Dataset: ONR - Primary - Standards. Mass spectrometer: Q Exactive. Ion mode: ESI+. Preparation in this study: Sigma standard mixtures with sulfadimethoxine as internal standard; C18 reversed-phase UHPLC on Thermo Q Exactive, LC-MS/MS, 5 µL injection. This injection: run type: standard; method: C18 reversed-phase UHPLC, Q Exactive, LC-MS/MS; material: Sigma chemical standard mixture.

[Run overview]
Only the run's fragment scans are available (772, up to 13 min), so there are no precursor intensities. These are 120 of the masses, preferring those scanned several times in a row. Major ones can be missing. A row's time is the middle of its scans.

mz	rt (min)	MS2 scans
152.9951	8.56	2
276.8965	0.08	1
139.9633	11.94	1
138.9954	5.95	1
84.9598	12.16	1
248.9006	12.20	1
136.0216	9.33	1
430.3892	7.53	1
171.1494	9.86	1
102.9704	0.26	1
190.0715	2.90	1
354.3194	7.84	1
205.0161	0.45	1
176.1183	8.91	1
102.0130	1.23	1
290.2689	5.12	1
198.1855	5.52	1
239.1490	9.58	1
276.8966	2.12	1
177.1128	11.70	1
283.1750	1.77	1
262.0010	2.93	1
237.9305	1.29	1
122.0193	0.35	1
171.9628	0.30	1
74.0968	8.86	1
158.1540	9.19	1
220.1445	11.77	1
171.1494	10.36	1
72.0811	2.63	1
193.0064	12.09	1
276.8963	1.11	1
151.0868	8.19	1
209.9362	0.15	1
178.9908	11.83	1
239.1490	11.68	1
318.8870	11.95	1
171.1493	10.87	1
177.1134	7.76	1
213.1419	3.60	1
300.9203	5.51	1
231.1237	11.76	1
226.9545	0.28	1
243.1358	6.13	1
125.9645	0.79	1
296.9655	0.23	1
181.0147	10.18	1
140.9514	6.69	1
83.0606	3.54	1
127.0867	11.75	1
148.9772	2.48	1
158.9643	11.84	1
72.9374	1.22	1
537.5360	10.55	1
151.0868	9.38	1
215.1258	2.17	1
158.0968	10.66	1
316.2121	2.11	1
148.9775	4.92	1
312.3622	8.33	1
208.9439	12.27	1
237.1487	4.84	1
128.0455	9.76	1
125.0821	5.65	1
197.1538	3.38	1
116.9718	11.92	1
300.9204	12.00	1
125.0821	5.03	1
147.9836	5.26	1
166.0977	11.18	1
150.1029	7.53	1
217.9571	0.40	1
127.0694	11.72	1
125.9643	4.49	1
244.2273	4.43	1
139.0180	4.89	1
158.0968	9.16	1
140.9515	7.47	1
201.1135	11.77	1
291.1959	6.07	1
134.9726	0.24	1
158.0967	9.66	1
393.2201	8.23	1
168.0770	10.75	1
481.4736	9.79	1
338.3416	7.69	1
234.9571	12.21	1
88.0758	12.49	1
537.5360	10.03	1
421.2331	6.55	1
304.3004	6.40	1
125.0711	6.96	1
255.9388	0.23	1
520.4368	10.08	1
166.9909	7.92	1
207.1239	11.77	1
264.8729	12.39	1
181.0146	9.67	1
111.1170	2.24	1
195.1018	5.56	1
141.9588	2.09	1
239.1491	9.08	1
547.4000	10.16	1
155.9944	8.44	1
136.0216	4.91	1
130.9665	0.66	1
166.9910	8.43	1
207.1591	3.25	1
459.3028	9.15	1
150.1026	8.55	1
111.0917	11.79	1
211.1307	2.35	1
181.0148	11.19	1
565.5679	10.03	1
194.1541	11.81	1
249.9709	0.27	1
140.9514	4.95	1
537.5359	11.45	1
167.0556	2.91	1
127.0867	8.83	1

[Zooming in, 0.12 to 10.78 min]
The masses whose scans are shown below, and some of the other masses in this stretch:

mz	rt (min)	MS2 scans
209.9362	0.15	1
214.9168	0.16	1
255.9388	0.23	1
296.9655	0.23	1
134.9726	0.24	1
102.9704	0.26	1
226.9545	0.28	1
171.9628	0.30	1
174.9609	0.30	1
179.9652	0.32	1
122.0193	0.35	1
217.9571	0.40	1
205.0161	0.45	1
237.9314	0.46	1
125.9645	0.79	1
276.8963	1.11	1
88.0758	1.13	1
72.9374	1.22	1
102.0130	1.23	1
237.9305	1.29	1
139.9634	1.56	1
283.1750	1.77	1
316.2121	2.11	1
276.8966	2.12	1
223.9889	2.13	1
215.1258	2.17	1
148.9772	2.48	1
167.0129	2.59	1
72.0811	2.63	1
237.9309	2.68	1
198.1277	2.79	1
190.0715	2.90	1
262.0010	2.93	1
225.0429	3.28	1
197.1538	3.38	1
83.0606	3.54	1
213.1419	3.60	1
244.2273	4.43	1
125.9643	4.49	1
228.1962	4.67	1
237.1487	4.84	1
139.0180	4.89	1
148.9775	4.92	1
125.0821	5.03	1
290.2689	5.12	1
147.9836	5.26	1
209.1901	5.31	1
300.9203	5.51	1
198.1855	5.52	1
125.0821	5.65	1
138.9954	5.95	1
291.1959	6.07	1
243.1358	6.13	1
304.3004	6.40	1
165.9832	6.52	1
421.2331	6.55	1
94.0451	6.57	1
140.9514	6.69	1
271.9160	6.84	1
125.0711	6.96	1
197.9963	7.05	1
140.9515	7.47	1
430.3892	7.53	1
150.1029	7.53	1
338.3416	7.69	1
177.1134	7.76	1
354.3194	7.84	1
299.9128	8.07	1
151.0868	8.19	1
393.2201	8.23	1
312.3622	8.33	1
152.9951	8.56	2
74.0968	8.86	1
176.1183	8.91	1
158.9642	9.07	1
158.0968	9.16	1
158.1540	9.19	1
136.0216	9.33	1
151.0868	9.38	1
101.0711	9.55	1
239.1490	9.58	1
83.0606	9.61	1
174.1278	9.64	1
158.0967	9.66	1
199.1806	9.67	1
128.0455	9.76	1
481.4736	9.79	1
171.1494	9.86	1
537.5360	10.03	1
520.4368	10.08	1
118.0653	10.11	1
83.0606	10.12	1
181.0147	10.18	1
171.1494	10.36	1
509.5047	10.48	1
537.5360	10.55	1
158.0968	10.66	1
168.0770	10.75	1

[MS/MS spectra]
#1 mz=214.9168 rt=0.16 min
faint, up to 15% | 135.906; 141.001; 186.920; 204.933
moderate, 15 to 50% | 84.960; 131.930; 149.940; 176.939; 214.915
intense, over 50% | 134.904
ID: Likely inorganic or metal-containing ion. Estimated probability 0.65.

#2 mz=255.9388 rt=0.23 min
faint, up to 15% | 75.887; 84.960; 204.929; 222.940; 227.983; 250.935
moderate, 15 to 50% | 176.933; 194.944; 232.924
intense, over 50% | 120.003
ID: Likely inorganic or metal-containing ion. Estimated probability 0.80.

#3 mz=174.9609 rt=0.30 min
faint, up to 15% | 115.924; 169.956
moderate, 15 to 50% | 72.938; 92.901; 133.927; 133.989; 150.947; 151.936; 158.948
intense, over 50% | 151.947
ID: Likely inorganic or metal-containing ion. Estimated probability 0.65.

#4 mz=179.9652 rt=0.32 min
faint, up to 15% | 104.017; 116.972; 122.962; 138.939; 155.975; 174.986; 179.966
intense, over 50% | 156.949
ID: Likely inorganic or metal-containing ion. Estimated probability 0.65.

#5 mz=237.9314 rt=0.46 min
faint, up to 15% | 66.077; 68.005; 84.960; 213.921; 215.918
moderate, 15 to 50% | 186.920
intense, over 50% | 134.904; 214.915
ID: Likely inorganic or metal-containing ion. Estimated probability 0.80.

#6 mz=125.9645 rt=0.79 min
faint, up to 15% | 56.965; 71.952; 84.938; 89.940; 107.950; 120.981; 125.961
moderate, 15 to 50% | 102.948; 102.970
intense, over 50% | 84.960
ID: Likely inorganic or metal-containing ion. Estimated probability 0.80.

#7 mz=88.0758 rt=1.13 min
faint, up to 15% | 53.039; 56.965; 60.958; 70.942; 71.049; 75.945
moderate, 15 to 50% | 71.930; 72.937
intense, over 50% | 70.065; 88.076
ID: Assigned ions: 71.049 C4H7O+, 70.065 C4H8N+, 53.039 C4H5+. C4H10NO+; most likely C4H9NO as [M+H]+. No structure assigned. Estimated probability 0.94.

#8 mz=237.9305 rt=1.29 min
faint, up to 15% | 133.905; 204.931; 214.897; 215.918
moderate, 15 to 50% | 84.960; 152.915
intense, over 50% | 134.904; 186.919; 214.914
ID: Likely inorganic or metal-containing ion. Estimated probability 0.80.

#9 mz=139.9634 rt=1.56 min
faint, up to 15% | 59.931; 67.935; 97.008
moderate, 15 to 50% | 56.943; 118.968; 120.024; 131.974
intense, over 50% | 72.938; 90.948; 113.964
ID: Likely inorganic or metal-containing ion. Estimated probability 0.80.

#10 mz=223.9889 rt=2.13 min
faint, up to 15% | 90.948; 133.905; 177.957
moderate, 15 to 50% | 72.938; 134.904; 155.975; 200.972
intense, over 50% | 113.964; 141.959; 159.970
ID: Likely inorganic or metal-containing ion. Estimated probability 0.80.

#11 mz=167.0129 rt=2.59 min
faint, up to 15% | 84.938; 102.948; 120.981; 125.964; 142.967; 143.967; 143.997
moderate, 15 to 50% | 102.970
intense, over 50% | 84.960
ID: Likely inorganic or metal-containing ion. Estimated probability 0.80.

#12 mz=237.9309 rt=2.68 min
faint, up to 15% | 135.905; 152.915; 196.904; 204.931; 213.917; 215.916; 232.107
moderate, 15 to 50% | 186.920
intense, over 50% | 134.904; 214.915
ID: Likely inorganic or metal-containing ion. Estimated probability 0.80.

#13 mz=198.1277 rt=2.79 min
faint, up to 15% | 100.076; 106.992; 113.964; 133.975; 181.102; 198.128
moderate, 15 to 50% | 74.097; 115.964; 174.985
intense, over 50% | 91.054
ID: Ion formula C14H16N+; adduct and structure open. Estimated probability 0.97. Likely class: Benzene and substituted derivatives.

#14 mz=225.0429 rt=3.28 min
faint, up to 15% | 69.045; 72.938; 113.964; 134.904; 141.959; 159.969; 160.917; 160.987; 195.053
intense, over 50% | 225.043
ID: Likely inorganic or metal-containing ion. Estimated probability 0.65.

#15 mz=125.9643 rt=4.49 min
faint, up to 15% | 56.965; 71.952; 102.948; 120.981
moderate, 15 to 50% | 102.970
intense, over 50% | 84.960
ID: Likely inorganic or metal-containing ion. Estimated probability 0.80.

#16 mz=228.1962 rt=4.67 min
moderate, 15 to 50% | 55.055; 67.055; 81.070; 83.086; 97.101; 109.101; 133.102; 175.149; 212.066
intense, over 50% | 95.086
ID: Fragments: 175.149 C13H19+, 109.101 C8H13+, 95.086 C7H11+, 83.086 C6H11+, 81.070 C6H9+, 67.055 C5H7+. Ion formula C13H26NO2+; adduct and structure open. Estimated probability 1.00.

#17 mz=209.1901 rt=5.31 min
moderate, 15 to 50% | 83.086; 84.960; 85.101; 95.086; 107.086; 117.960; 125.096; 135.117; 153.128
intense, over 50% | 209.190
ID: Ion formula C14H25O+; adduct and structure open. Estimated probability 1.00.

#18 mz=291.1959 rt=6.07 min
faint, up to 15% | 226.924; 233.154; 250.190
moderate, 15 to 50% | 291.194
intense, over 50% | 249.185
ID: Ion formula C18H27O3+; adduct and structure open. Estimated probability 0.99.

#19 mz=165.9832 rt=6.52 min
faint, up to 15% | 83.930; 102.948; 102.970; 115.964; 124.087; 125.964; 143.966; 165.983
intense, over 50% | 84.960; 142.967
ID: Likely inorganic or metal-containing ion. Estimated probability 0.80.

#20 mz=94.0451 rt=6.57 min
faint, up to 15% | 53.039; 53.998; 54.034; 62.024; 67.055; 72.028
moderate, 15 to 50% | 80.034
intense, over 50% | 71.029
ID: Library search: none. No formula scored well.

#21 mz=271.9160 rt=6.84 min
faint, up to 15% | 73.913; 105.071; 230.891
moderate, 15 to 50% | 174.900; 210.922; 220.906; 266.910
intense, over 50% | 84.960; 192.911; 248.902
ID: Likely inorganic or metal-containing ion. Estimated probability 0.80.

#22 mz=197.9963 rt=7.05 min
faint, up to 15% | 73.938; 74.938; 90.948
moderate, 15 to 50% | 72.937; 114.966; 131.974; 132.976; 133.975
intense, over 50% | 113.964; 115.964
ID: Likely inorganic or metal-containing ion. Estimated probability 0.80.

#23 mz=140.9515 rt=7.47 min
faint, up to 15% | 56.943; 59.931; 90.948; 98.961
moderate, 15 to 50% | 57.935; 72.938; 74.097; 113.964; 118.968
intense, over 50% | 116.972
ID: Likely inorganic or metal-containing ion. Estimated probability 0.80.

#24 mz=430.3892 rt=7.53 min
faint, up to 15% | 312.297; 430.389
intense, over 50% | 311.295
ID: Ion formula C25H52NO4+; adduct and structure open. Estimated probability 0.93. Likely class: Fatty Acyls.
Structure candidates for C25H52NO4 [M]+, most likely first: bis(2-hydroxyethyl)-methyl-(2-octadecanoyloxyethyl)azanium, CCCCCCCCCCCCCCCCCC(=O)OCC[N+](C)(CCO)CCO 0.36 | something else 0.64

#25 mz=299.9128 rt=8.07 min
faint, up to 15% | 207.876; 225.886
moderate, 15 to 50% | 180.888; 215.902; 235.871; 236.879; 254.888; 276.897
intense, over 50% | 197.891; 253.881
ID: Likely inorganic or metal-containing ion. Estimated probability 0.80.

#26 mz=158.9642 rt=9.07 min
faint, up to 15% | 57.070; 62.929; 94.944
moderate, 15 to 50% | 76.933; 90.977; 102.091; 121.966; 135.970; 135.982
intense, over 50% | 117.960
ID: Likely salt cluster ion. Estimated probability 0.80.

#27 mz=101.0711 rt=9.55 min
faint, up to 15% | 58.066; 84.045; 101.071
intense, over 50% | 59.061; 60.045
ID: Assigned ions: 60.045 C2H6NO+, 59.061 C2H7N2+. Ion formula probably C4H9N2O+. Estimated probability 0.88.

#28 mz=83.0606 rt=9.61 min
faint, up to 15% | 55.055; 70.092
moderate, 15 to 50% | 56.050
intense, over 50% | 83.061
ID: C4H7N2+; most likely C4H6N2 as [M+H]+. No structure assigned. Estimated probability 0.99.
Structure candidates for C4H6N2 [M+H]+, most likely first: Fomepizole, Cc1cn[nH]c1 0.37 | 1-Methylimidazole, Cn1ccnc1 0.11 | 2-Methylimidazole, Cc1ncc[nH]1 0.09 | something else 0.43

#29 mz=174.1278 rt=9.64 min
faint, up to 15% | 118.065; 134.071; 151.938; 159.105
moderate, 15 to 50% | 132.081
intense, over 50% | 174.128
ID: C12H16N+; most likely C12H15N as [M+H]+. No structure assigned. Estimated probability 0.98.
Structure candidates for C12H15N [M+H]+, most likely first: 2,2,4-Trimethyl-1,2-dihydroquinoline, CC1=CC(C)(C)Nc2ccccc21 0.48 | something else 0.52

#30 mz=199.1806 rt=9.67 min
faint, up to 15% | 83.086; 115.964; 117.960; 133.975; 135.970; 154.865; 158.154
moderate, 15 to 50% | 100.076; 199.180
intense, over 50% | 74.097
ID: C11H23N2O+; most likely C11H22N2O as [M+H]+. No structure assigned. Estimated probability 0.98. Likely class: Organic carbonic acids and derivatives.
Structure candidates for C11H22N2O [M+H]+, most likely first: 3-cyclohexyl-1,1-diethylurea, CCN(CC)C(=O)NC1CCCCC1 0.35 | something else 0.65

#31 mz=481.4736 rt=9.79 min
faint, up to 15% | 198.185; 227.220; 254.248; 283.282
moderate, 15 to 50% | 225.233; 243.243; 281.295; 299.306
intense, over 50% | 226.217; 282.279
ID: Assigned ions: 282.279 C18H36NO+, 226.217 C14H28NO+. C30H61N2O2+; most likely C30H60N2O2 as [M+H]+. No structure assigned. Estimated probability 0.97.
Structure candidates for C30H60N2O2 [M+H]+, most likely first: CCCCCCCCCCCCCCCC(=O)NCCNC(=O)CCCCCCCCCCC (in silico) 0.18 | something else 0.82

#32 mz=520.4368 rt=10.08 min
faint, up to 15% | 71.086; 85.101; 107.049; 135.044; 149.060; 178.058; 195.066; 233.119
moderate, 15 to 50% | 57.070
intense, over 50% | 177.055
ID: Assigned product ions: 177.055 C10H9O3+, 57.070 C4H9+. C32H58NO4+; most likely C32H54O4 as [M+NH4]+. No structure assigned. Estimated probability 0.97.

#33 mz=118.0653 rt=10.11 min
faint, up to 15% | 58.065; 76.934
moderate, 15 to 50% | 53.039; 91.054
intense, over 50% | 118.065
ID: Ion formula C8H8N+; adduct and structure open. Estimated probability 1.00.

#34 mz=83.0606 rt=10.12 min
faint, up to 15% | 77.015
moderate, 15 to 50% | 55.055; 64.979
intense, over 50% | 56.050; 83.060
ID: C4H7N2+; most likely C4H6N2 as [M+H]+. No structure assigned. Estimated probability 0.99.
Structure candidates for C4H6N2 [M+H]+, most likely first: Fomepizole, Cc1cn[nH]c1 0.39 | 4-methylimidazole, Cc1cnc[nH]1 0.11 | 1-Methylimidazole, Cn1ccnc1 0.09 | something else 0.41

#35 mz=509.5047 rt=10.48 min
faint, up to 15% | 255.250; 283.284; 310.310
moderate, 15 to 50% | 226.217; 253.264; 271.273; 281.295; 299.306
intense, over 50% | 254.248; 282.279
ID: C32H65N2O2+; most likely C32H64N2O2 as [M+H]+. No structure assigned. Estimated probability 0.95. Likely class: Fatty Acyls.
Structure candidates for C32H64N2O2 [M+H]+, most likely first: N-[2-(tetradecanoylamino)ethyl]hexadecanamide, CCCCCCCCCCCCCCCC(=O)NCCNC(=O)CCCCCCCCCCCCC 0.50 | something else 0.50

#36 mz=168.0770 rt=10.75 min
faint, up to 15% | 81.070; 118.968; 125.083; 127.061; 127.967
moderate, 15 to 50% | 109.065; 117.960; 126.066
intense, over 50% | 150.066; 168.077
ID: C7H10N3O2+; most likely C7H9N3O2 as [M+H]+. No structure assigned. Estimated probability 0.92.
Structure candidates for C7H9N3O2 [M+H]+, most likely first: N-(6-methoxypyrimidin-4-yl)acetamide, COc1cc(NC(C)=O)ncn1 0.14 | something else 0.86

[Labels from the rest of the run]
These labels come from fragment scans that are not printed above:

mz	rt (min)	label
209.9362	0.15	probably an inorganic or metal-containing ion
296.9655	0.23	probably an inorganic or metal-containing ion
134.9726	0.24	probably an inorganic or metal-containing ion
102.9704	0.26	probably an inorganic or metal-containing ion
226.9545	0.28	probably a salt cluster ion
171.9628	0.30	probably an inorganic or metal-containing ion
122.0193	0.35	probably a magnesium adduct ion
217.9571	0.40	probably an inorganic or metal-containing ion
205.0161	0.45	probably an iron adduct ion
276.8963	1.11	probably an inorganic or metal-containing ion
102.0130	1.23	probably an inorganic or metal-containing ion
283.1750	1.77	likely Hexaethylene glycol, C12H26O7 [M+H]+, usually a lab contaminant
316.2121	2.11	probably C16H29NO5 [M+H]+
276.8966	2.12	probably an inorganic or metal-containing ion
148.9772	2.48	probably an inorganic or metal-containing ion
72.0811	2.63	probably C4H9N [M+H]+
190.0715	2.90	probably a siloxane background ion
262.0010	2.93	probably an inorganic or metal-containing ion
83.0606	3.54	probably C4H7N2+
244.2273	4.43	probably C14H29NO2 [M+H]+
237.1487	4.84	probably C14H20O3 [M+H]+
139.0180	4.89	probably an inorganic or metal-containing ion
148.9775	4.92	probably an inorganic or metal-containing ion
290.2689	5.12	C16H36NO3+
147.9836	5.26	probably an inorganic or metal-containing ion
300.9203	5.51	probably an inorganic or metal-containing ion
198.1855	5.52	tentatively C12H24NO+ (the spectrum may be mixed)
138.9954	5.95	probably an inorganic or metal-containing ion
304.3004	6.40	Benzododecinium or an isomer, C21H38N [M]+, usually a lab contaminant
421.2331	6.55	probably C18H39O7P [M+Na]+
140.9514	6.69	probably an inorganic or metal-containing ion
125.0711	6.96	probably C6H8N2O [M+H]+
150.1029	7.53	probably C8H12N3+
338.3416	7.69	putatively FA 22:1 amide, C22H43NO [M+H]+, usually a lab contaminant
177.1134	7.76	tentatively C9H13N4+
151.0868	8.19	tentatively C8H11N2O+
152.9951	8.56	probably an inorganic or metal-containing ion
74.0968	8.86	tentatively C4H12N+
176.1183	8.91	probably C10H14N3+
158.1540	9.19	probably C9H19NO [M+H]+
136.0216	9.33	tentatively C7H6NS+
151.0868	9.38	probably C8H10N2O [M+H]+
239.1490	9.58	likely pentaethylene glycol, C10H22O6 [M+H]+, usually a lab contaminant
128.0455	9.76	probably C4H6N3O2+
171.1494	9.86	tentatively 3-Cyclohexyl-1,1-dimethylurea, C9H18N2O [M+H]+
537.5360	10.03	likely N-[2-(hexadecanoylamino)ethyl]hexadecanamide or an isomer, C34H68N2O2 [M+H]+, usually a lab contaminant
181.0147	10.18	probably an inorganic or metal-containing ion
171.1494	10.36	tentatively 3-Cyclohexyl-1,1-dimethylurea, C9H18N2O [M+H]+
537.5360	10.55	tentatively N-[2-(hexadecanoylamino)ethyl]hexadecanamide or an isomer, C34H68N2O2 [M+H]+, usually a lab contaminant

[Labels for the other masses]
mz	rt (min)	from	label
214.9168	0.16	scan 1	probably an inorganic or metal-containing ion
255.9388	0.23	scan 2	probably an inorganic or metal-containing ion
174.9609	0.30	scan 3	probably an inorganic or metal-containing ion
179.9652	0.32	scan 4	probably an inorganic or metal-containing ion
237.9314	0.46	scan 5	probably an inorganic or metal-containing ion
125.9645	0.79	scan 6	probably an inorganic or metal-containing ion
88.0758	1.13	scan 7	probably C4H9NO [M+H]+
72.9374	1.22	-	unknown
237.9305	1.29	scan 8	probably an inorganic or metal-containing ion
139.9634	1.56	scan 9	probably an inorganic or metal-containing ion
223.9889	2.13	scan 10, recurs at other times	probably an inorganic or metal-containing ion (perhaps background, or a peak's tail)
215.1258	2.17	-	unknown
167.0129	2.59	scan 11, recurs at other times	probably an inorganic or metal-containing ion (perhaps background, or a peak's tail)
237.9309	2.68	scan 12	probably an inorganic or metal-containing ion
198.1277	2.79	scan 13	C14H16N+
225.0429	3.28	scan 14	probably an inorganic or metal-containing ion
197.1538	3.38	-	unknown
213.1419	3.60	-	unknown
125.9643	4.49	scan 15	probably an inorganic or metal-containing ion
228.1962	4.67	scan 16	C13H26NO2+
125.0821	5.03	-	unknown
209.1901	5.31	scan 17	C14H25O+
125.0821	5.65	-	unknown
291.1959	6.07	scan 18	C18H27O3+
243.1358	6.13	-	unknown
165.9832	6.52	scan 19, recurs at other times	probably an inorganic or metal-containing ion (perhaps background, or a peak's tail)
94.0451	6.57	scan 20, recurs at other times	unknown (perhaps background, or a peak's tail)
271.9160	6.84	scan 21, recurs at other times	probably an inorganic or metal-containing ion (perhaps background, or a peak's tail)
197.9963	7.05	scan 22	probably an inorganic or metal-containing ion
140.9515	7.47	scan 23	probably an inorganic or metal-containing ion
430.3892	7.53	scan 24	C25H52NO4+
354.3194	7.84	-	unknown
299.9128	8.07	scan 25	probably an inorganic or metal-containing ion
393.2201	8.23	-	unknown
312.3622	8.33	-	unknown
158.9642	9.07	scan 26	probably a salt cluster ion
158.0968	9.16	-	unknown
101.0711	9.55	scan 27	tentatively C4H9N2O+
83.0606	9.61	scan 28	probably C4H6N2 [M+H]+
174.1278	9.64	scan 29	probably C12H15N [M+H]+
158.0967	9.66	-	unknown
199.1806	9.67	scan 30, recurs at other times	probably C11H22N2O [M+H]+ (perhaps background, or a peak's tail)
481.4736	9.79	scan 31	probably C30H60N2O2 [M+H]+
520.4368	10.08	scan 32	probably C32H54O4 [M+NH4]+
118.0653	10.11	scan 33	C8H8N+
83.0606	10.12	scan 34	probably C4H6N2 [M+H]+
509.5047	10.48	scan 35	probably C32H64N2O2 [M+H]+
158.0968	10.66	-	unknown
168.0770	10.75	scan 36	probably C7H9N3O2 [M+H]+